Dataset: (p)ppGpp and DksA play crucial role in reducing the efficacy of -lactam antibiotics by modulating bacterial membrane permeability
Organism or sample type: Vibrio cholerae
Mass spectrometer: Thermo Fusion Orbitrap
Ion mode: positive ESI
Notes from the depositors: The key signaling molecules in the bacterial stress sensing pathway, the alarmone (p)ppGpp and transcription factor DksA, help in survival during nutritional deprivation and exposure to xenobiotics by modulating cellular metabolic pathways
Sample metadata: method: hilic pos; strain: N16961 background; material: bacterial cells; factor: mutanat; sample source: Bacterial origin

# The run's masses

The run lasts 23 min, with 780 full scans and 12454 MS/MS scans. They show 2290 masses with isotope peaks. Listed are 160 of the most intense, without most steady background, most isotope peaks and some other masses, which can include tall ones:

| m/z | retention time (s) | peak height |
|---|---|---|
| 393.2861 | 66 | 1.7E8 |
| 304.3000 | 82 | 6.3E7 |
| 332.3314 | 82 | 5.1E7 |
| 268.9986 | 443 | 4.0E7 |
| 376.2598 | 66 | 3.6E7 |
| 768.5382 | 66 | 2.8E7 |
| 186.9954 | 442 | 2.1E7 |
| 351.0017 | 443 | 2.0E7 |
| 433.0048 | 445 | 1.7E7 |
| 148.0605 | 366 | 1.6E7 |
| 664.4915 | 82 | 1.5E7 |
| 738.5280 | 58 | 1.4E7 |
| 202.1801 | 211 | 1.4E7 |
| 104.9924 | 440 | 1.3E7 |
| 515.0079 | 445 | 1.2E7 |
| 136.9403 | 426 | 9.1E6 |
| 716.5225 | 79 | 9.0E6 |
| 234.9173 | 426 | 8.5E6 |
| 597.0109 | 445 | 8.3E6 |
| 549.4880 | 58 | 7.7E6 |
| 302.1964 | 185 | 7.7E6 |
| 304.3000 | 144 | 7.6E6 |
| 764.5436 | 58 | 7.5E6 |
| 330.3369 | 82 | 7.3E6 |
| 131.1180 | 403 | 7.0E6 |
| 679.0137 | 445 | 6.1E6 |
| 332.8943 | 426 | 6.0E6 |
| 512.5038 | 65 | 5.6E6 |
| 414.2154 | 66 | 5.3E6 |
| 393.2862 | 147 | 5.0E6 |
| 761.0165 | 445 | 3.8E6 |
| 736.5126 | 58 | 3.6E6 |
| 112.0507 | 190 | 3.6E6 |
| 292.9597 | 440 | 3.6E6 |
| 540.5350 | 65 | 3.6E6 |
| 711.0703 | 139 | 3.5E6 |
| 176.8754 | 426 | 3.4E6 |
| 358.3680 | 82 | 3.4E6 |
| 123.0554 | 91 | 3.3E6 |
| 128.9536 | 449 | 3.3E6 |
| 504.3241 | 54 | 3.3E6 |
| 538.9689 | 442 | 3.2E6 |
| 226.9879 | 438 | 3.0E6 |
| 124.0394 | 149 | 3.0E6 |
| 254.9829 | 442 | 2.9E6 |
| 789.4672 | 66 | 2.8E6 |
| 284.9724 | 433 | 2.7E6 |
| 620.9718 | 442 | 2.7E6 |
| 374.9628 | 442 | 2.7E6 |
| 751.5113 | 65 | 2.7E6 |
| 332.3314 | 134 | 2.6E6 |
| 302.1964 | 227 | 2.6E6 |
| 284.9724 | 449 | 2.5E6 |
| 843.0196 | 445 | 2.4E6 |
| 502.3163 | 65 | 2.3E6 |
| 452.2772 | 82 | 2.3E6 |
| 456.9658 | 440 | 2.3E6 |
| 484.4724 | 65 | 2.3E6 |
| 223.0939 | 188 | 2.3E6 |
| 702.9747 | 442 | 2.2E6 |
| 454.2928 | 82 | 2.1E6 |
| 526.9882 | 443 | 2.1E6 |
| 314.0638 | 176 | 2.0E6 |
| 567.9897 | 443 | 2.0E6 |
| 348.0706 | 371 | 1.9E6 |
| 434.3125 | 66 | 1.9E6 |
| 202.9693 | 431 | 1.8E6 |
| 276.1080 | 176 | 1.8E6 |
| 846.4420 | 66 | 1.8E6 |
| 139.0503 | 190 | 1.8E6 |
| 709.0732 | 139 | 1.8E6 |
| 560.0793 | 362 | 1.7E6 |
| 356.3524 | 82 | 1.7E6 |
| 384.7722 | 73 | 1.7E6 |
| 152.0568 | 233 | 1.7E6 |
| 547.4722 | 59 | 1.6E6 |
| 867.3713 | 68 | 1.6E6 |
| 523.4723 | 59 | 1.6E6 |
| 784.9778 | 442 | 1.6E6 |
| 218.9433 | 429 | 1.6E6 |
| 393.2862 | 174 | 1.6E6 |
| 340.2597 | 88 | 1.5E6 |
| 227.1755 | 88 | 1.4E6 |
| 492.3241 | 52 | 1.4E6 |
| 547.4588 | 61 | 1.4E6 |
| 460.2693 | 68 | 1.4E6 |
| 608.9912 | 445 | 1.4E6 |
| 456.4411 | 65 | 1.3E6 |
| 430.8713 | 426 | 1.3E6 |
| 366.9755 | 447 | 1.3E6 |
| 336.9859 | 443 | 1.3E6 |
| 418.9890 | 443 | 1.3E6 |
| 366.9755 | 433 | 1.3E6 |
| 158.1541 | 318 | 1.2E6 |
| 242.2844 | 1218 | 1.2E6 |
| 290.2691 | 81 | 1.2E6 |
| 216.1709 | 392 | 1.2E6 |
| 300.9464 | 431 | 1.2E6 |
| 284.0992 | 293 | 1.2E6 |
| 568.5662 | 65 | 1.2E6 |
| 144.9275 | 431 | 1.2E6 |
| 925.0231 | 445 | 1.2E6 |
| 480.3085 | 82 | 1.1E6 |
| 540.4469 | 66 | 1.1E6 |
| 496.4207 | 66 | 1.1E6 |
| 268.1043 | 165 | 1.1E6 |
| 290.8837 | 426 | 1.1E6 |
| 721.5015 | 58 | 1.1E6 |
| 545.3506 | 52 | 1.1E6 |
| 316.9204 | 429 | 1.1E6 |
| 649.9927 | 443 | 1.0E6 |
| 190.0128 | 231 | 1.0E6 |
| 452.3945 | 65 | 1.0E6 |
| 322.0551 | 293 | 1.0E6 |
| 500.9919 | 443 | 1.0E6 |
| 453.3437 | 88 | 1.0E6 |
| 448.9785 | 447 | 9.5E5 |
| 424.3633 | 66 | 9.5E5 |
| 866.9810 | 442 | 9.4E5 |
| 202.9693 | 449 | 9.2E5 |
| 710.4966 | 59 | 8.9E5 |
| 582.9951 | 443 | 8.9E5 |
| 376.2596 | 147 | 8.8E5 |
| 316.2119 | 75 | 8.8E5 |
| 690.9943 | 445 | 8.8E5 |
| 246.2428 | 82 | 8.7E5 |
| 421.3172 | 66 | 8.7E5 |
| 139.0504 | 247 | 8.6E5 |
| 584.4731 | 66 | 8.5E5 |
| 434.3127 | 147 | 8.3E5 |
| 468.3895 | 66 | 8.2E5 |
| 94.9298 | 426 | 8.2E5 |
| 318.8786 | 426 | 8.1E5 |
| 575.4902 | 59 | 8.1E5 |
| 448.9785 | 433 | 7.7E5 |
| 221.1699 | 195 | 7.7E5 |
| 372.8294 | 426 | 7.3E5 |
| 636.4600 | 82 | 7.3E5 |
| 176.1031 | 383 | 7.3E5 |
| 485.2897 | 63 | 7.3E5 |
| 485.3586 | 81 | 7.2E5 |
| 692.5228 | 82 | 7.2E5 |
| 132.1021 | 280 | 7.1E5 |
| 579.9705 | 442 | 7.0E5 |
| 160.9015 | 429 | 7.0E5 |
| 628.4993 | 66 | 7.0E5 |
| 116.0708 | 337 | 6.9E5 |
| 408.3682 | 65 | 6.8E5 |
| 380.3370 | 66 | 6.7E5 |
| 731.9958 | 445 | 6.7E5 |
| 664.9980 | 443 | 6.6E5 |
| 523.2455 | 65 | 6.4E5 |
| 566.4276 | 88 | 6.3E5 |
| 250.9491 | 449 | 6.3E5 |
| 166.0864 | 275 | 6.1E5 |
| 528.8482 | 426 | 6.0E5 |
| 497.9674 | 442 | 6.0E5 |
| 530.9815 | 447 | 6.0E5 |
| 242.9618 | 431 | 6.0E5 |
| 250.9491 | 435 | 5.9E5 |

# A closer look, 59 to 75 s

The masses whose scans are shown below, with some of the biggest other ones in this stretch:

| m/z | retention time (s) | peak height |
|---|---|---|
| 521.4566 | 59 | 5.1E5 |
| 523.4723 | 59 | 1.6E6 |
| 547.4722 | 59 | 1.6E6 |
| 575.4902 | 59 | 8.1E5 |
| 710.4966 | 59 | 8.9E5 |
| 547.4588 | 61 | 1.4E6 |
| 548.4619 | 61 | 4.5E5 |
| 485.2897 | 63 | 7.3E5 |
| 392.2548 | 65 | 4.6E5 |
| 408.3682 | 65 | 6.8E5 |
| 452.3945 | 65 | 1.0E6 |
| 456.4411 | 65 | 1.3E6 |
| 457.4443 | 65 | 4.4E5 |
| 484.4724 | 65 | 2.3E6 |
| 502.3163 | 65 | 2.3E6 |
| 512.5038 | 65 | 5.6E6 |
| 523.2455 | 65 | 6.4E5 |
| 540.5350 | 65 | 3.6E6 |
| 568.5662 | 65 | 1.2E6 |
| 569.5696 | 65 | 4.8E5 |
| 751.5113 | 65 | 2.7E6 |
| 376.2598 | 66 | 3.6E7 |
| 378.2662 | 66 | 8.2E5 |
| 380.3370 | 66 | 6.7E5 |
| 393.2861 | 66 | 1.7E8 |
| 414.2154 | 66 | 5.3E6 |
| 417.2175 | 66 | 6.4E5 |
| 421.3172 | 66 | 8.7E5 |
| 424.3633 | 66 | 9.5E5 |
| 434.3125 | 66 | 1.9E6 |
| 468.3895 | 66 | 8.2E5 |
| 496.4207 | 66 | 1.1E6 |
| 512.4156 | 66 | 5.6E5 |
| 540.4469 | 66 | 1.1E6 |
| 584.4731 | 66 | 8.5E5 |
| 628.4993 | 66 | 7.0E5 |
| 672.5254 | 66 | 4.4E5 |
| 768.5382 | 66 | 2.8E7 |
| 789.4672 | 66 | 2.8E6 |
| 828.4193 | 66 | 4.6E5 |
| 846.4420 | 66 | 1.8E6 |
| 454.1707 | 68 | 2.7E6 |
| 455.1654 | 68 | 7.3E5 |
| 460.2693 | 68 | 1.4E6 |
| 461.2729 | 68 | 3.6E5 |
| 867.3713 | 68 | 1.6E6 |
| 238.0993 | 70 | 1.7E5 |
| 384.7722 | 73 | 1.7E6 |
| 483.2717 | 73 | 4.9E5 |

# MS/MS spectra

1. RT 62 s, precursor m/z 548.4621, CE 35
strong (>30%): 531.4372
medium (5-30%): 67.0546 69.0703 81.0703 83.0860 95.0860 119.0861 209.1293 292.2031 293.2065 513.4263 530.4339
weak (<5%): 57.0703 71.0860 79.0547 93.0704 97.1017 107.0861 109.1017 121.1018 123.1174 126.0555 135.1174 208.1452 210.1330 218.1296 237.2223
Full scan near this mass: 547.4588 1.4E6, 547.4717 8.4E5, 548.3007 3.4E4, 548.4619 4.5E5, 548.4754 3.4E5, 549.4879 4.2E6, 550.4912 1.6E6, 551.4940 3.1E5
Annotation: Ion formula probably C32H59N4O3+. What was isolated is the M+1 isotope of that ion.

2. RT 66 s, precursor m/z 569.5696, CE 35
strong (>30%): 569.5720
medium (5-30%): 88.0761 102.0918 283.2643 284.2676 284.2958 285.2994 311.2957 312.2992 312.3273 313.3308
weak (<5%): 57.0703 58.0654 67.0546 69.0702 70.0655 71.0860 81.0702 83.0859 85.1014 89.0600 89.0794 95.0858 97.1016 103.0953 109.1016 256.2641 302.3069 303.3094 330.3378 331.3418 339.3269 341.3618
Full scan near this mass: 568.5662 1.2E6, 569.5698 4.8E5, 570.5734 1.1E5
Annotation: The ion is C36H74NO3+. What was isolated is the M+1 isotope of that ion. (p = 0.97)

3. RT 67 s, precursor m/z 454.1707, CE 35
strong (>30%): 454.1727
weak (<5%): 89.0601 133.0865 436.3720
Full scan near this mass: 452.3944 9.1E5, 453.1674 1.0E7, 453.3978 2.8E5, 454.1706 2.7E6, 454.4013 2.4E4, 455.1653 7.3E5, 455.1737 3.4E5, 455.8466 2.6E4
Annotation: Ion formula probably C24H30KO6+. What was isolated is the M+1 isotope of that ion. (p = 0.63)

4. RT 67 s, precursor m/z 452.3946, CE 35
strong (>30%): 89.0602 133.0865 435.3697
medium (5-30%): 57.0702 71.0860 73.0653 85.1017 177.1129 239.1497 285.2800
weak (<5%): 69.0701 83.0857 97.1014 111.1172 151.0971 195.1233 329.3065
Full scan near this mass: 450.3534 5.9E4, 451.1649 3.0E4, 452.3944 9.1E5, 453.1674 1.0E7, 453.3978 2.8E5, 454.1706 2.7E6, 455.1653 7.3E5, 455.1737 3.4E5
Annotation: [M+NH4]+ of C24H50O6; a weak lead is CCCCCCCCCCCCCCOCCOCCOCCOCCOCCO or something close to it. (p = 0.55).
Peak assignments: m/z 435.3697 C24H51O6+ | m/z 239.1497 C10H23O6+ | m/z 85.1017 C6H13+ | m/z 73.0653 C4H9O+ | m/z 71.0860 C5H11+ | m/z 57.0702 C4H9+

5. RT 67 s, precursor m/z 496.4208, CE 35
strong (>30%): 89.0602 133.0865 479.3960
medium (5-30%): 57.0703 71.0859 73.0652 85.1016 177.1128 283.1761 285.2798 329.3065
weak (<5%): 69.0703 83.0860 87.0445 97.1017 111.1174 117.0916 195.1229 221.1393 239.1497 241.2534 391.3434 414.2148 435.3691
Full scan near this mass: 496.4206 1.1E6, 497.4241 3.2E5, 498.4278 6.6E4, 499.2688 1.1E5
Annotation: [M+NH4]+ of C26H54O7; a weak lead is 3,6,9,12,15,18-Hexaoxadotriacontan-1-ol, CCCCCCCCCCCCCCOCCOCCOCCOCCOCCOCCO or something close to it. (p = 0.57).
Peak assignments: m/z 479.3960 C26H55O7+ | m/z 283.1761 C12H27O7+ | m/z 97.1017 C7H13+ | m/z 85.1016 C6H13+ | m/z 83.0860 C6H11+ | m/z 73.0652 C4H9O+ | m/z 71.0859 C5H11+ | m/z 57.0703 C4H9+

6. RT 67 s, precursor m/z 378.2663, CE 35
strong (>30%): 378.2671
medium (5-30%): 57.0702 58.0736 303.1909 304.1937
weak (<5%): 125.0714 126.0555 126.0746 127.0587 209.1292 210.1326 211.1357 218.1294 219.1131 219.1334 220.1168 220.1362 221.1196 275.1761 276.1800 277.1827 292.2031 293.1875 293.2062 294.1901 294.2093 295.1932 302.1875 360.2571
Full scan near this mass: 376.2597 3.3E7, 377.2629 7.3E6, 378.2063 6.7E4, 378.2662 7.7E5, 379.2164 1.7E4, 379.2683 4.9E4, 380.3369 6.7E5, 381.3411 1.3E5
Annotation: Tentatively CC(C)(C)C(=O)Nc1cc(NC(=O)C(C)(C)C)cc(NC(=O)C(C)(C)C)c1 (C21H33N3O3, [M+H]+). What was isolated is the M+2 isotope of that ion. (p = 0.61)

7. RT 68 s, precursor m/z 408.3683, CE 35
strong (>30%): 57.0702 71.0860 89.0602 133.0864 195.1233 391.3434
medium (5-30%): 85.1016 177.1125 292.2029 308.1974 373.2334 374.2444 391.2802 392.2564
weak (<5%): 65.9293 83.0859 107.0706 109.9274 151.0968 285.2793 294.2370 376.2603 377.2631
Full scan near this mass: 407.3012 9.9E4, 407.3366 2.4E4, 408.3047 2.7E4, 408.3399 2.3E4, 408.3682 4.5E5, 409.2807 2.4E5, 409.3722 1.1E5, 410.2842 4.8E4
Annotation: [M+NH4]+ of C22H46O5; a weak lead is 2-[2-[2-(2-tetradecoxyethoxy)ethoxy]ethoxy]ethanol, CCCCCCCCCCCCCCOCCOCCOCCOCCO or something close to it. (p = 0.67). Likely class: Organooxygen compounds.
Peak assignments: m/z 391.3434 C22H47O5+ | m/z 195.1233 C8H19O5+ | m/z 85.1016 C6H13+ | m/z 71.0860 C5H11+ | m/z 57.0702 C4H9+

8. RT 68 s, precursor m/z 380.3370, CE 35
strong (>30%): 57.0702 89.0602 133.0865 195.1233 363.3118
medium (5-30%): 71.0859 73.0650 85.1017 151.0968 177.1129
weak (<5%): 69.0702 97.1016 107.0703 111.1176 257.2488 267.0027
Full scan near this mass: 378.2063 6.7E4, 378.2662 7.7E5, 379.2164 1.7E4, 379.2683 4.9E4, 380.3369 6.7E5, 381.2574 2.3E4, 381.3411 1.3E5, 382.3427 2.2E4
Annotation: Likely 3,6,9,12-Tetraoxatetracosan-1-ol, CCCCCCCCCCCCOCCOCCOCCOCCO or a close isomer (C20H42O5, [M+NH4]+). (p = 0.79).
Peak assignments: m/z 363.3118 C20H43O5+ | m/z 195.1233 C8H19O5+ | m/z 151.0968 C6H15O4+ | m/z 85.1017 C6H13+ | m/z 73.0650 C4H9O+ | m/z 71.0859 C5H11+ | m/z 57.0702 C4H9+

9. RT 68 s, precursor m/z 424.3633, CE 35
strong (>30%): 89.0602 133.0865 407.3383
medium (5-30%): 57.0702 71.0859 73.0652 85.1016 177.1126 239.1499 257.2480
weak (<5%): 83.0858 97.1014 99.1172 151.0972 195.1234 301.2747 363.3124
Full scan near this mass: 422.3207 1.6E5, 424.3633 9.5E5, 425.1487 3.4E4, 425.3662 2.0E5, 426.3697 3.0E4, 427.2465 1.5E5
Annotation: Likely Laureth-5, CCCCCCCCCCCCOCCOCCOCCOCCOCCO or a close isomer (C22H46O6, [M+NH4]+). (p = 0.75).
Peak assignments: m/z 407.3383 C22H47O6+ | m/z 239.1499 C10H23O6+ | m/z 97.1014 C7H13+ | m/z 85.1016 C6H13+ | m/z 73.0652 C4H9O+ | m/z 71.0859 C5H11+ | m/z 57.0702 C4H9+

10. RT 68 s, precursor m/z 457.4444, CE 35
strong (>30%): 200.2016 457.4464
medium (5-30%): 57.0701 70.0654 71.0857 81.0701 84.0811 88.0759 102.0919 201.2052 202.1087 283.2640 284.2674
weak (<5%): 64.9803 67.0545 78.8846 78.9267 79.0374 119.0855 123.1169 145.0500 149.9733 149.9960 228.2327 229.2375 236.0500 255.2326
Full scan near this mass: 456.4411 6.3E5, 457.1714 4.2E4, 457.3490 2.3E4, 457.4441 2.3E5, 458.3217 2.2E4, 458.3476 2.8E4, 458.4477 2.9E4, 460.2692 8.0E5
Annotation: Ion formula probably C28H58NO3+. What was isolated is the M+1 isotope of that ion. (p = 0.87)

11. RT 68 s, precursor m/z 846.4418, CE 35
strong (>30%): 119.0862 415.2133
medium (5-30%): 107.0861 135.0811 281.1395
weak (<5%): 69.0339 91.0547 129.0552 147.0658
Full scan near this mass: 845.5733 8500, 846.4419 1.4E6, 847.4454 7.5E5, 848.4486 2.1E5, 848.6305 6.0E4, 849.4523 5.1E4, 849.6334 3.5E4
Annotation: Ion formula probably C48H64NO12+. This ion alone may not settle the call. (p = 0.61).
Peak assignments: m/z 415.2133 C24H31O6+ | m/z 281.1395 C15H21O5+ | m/z 135.0811 C9H11O+ | m/z 119.0862 C9H11+ | m/z 107.0861 C8H11+ | m/z 69.0339 C4H5O+

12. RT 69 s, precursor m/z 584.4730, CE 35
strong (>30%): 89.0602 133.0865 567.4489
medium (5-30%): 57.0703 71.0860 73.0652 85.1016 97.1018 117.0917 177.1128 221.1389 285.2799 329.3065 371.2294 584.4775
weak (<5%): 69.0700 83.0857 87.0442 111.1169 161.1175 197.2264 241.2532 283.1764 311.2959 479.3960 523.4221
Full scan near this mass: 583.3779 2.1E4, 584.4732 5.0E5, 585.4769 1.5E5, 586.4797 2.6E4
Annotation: [M+NH4]+ of C30H62O9; a weak lead is CCCCCCCCCCCCCCOCCOCCOCCOCCOCCOCCOCCOCCO or something close to it. (p = 0.69).
Peak assignments: m/z 584.4775 precursor | m/z 567.4489 C30H63O9+ | m/z 371.2294 C16H35O9+ | m/z 285.2799 C18H37O2+ | m/z 221.1389 C10H21O5+ | m/z 177.1128 C8H17O4+ | m/z 133.0865 C6H13O3+ | m/z 117.0917 C6H13O2+ | m/z 97.1018 C7H13+ | m/z 89.0602 C4H9O2+ | m/z 87.0442 C4H7O2+ | m/z 85.1016 C6H13+ | m/z 83.0857 C6H11+ | m/z 73.0652 C4H9O+ | m/z 71.0860 C5H11+ | m/z 69.0700 C5H9+ | m/z 57.0703 C4H9+

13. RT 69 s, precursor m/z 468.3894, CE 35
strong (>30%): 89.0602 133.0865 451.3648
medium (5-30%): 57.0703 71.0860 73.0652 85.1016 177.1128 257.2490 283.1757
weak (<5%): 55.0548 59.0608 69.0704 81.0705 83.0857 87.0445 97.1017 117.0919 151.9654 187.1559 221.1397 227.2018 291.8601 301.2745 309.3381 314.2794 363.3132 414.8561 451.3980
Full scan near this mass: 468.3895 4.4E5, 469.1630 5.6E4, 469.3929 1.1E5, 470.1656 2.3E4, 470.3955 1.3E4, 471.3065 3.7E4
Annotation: [M+NH4]+ of C24H50O7; a weak lead is Hexaethylene glycol monododecyl ether, CCCCCCCCCCCCOCCOCCOCCOCCOCCOCCO or something close to it. (p = 0.56).
Peak assignments: m/z 451.3648 C24H51O7+ | m/z 363.3132 C20H43O5+ | m/z 283.1757 C12H27O7+ | m/z 257.2490 C16H33O2+ | m/z 97.1017 C7H13+ | m/z 85.1016 C6H13+ | m/z 73.0652 C4H9O+ | m/z 71.0860 C5H11+ | m/z 57.0703 C4H9+

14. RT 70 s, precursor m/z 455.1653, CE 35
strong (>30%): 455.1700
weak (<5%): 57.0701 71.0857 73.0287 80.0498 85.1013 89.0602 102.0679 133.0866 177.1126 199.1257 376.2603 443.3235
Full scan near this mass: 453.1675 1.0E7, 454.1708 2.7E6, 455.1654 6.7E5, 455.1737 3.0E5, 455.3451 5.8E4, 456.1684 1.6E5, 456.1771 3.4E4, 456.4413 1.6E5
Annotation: Ion formula probably C24H30KO6+. What was isolated is the M+2 isotope of that ion. (p = 0.61)

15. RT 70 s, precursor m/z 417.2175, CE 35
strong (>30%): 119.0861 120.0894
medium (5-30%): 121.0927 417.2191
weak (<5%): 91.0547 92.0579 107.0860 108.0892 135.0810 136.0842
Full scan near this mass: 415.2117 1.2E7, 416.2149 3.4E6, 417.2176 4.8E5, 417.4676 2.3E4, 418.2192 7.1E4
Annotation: Formula candidates: C26H29N2O3+ 0.81. The first would be C26H28N2O3 as [M+H]+. Assuming C26H29N2O3+: fragment formulas: 135.0810 C9H11O+, 119.0861 C9H11+, 107.0860 C8H11+, 91.0547 C7H7+. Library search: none.

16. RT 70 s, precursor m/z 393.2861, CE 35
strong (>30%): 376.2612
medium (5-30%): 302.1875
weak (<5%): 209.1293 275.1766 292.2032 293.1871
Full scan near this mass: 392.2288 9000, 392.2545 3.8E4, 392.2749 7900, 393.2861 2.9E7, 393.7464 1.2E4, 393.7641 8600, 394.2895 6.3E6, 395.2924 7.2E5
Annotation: Tentatively CC(C)(C)C(=O)Nc1cc(NC(=O)C(C)(C)C)cc(NC(=O)C(C)(C)C)c1 (C21H33N3O3, [M+NH4]+). (p = 0.66).
Chance of each structure for C21H33N3O3 [M+NH4]+: 0.66 CC(C)(C)C(=O)Nc1cc(NC(=O)C(C)(C)C)cc(NC(=O)C(C)(C)C)c1 | 0.05 N-[3,5-bis(2-methylbutanoylamino)phenyl]-2-methylbutanamide, CCC(C)C(=O)Nc1cc(NC(=O)C(C)CC)cc(NC(=O)C(C)CC)c1 | 0.29 not listed
Peak assignments: m/z 376.2612 C21H34N3O3+ | m/z 209.1293 C11H17N2O2+

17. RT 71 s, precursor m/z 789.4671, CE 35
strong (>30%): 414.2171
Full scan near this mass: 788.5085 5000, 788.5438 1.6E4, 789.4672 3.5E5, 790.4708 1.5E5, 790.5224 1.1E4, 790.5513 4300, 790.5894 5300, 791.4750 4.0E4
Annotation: Comes out with scan 16, and the two masses fit one molecule, C21H33N3O3, as [M+NH4]+ there and [2M+K]+ here. That would make the ion C42H66KN6O6+.

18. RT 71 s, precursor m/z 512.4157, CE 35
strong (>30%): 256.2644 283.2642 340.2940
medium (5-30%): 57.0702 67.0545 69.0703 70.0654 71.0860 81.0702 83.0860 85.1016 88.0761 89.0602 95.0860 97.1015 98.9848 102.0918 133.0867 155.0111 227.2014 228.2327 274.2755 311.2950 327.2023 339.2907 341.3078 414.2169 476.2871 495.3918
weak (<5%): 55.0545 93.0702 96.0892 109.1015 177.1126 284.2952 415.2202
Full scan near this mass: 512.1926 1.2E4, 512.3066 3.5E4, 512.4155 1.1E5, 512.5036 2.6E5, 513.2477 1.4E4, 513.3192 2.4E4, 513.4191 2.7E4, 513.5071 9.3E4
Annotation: The ion is C26H58NO8+. This scan alone may not settle the call. (p = 0.98) The spectrum may be mixed.
Peak assignments: m/z 495.3918 C26H55O8+ | m/z 327.2023 C14H31O8+ | m/z 274.2755 C16H36NO2+ | m/z 256.2644 C16H34NO+ | m/z 228.2327 C14H30NO+ | m/z 227.2014 C14H27O2+ | m/z 177.1126 C8H17O4+ | m/z 133.0867 C6H13O3+ | m/z 97.1015 C7H13+ | m/z 95.0860 C7H11+ | m/z 89.0602 C4H9O2+ | m/z 85.1016 C6H13+ | m/z 83.0860 C6H11+ | m/z 81.0702 C6H9+ | m/z 71.0860 C5H11+ | m/z 69.0703 C5H9+ | m/z 67.0545 C5H7+ | m/z 57.0702 C4H9+ | m/z 55.0545 C4H7+

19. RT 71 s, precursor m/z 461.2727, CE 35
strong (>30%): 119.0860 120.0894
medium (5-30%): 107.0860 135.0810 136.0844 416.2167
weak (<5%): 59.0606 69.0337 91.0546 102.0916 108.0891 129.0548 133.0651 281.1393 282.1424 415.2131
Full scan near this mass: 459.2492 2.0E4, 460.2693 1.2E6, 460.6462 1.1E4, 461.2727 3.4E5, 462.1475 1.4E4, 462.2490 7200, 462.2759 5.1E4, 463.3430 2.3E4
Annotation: Precursor loses C2H7N to 416.2167. No confident formula. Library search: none.

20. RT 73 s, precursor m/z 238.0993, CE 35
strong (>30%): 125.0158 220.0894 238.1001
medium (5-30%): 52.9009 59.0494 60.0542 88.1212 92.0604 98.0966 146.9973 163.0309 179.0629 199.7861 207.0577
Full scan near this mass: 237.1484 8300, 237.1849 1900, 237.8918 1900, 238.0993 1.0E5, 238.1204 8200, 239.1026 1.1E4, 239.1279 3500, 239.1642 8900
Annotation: The ion is C13H17ClNO+. (p = 1.00).
Peak assignments: m/z 238.1001 precursor | m/z 220.0894 C13H15ClN+ | m/z 207.0577 C12H12ClO+ | m/z 179.0629 C11H12Cl+ | m/z 163.0309 C10H8Cl+ | m/z 125.0158 C7H6Cl+ | m/z 98.0966 C6H12N+ | m/z 59.0494 C3H7O+

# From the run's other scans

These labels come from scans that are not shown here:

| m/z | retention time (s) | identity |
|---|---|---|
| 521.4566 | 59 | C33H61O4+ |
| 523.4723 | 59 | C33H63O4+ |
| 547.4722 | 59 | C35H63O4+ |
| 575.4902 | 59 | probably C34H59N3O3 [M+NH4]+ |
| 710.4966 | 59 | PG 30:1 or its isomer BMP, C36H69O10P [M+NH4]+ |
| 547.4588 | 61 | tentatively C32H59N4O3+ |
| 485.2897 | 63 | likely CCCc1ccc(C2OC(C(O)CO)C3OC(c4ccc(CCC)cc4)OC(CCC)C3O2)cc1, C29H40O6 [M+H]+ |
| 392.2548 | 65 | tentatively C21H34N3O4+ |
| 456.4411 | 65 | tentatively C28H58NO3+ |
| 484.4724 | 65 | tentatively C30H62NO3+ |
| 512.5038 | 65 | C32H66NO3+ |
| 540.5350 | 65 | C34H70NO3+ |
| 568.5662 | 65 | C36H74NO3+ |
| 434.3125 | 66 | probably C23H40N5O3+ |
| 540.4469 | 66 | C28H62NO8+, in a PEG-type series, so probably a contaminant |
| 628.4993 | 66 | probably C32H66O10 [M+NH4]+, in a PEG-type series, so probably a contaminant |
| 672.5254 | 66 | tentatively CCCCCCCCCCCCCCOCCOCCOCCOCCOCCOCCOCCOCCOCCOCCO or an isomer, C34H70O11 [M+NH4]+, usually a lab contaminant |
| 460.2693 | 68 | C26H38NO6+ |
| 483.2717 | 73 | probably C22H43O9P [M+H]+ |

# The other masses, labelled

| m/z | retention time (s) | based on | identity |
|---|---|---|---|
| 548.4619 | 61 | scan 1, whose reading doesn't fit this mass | no label |
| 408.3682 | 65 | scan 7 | tentatively 2-[2-[2-(2-tetradecoxyethoxy)ethoxy]ethoxy]ethanol or an isomer, C22H46O5 [M+NH4]+, usually a lab contaminant |
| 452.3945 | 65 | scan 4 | tentatively CCCCCCCCCCCCCCOCCOCCOCCOCCOCCO or an isomer, C24H50O6 [M+NH4]+, usually a lab contaminant |
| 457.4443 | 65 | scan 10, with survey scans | probably an isotope peak of 456.4411 |
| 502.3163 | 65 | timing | probably [M+NH4]+ of the molecule that gives 485.2897 (C29H40O6) |
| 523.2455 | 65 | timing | probably [M+K]+ of the molecule that gives 485.2897 (C29H40O6) |
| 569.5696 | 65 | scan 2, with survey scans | probably an isotope peak of 568.5662 |
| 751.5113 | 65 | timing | probably [2M+H]+ of the molecule that gives 393.2861 (C21H33N3O3), usually a lab contaminant |
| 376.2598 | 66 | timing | probably [M+H]+ of the molecule that gives 393.2861 (C21H33N3O3), usually a lab contaminant |
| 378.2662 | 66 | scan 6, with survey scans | probably an isotope peak of 376.2598 |
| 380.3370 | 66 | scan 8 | likely 3,6,9,12-Tetraoxatetracosan-1-ol or an isomer, C20H42O5 [M+NH4]+, usually a lab contaminant |
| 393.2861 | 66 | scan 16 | tentatively CC(C)(C)C(=O)Nc1cc(NC(=O)C(C)(C)C)cc(NC(=O)C(C)(C)C)c1, C21H33N3O3 [M+NH4]+, usually a lab contaminant |
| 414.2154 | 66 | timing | probably [M+K]+ of the molecule that gives 393.2861 (C21H33N3O3), usually a lab contaminant |
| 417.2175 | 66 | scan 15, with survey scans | probably an isotope peak of 415.2116 |
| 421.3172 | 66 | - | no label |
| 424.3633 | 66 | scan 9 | likely Laureth-5 or an isomer, C22H46O6 [M+NH4]+, usually a lab contaminant |
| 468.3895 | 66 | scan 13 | tentatively Hexaethylene glycol monododecyl ether or an isomer, C24H50O7 [M+NH4]+, usually a lab contaminant |
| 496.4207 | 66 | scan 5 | tentatively 3,6,9,12,15,18-Hexaoxadotriacontan-1-ol or an isomer, C26H54O7 [M+NH4]+, usually a lab contaminant |
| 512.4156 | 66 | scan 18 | probably C26H58NO8+ (the spectrum may be mixed), in a PEG-type series, so probably a contaminant |
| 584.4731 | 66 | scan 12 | tentatively CCCCCCCCCCCCCCOCCOCCOCCOCCOCCOCCOCCOCCO or an isomer, C30H62O9 [M+NH4]+, usually a lab contaminant |
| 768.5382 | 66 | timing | probably [2M+NH4]+ of the molecule that gives 393.2861 (C21H33N3O3), usually a lab contaminant |
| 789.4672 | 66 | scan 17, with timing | probably [2M+K]+ of the molecule that gives 393.2861 (C21H33N3O3), usually a lab contaminant |
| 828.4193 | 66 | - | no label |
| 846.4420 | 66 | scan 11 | tentatively C48H64NO12+ |
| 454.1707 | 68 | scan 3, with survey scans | probably an isotope peak of 453.1675 |
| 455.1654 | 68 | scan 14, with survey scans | probably an isotope peak of 453.1675 |
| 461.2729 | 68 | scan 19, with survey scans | probably an isotope peak of 460.2693 |
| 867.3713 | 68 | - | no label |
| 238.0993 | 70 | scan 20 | C13H17ClNO+ |
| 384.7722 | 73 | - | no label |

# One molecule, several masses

- At 63 s, 3 masses probably come from one molecule, likely CCCc1ccc(C2OC(C(O)CO)C3OC(c4ccc(CCC)cc4)OC(CCC)C3O2)cc1 (C29H40O6): 485.2897 [M+H]+, 502.3163 [M+NH4]+ and 523.2455 [M+K]+.
- At 66 s, 6 masses probably come from one molecule, tentatively CC(C)(C)C(=O)Nc1cc(NC(=O)C(C)(C)C)cc(NC(=O)C(C)(C)C)c1 (C21H33N3O3), usually a lab contaminant: 393.2861 [M+NH4]+, 376.2598 [M+H]+, 414.2154 [M+K]+, 751.5113 [2M+H]+, 768.5382 [2M+NH4]+ and 789.4672 [2M+K]+.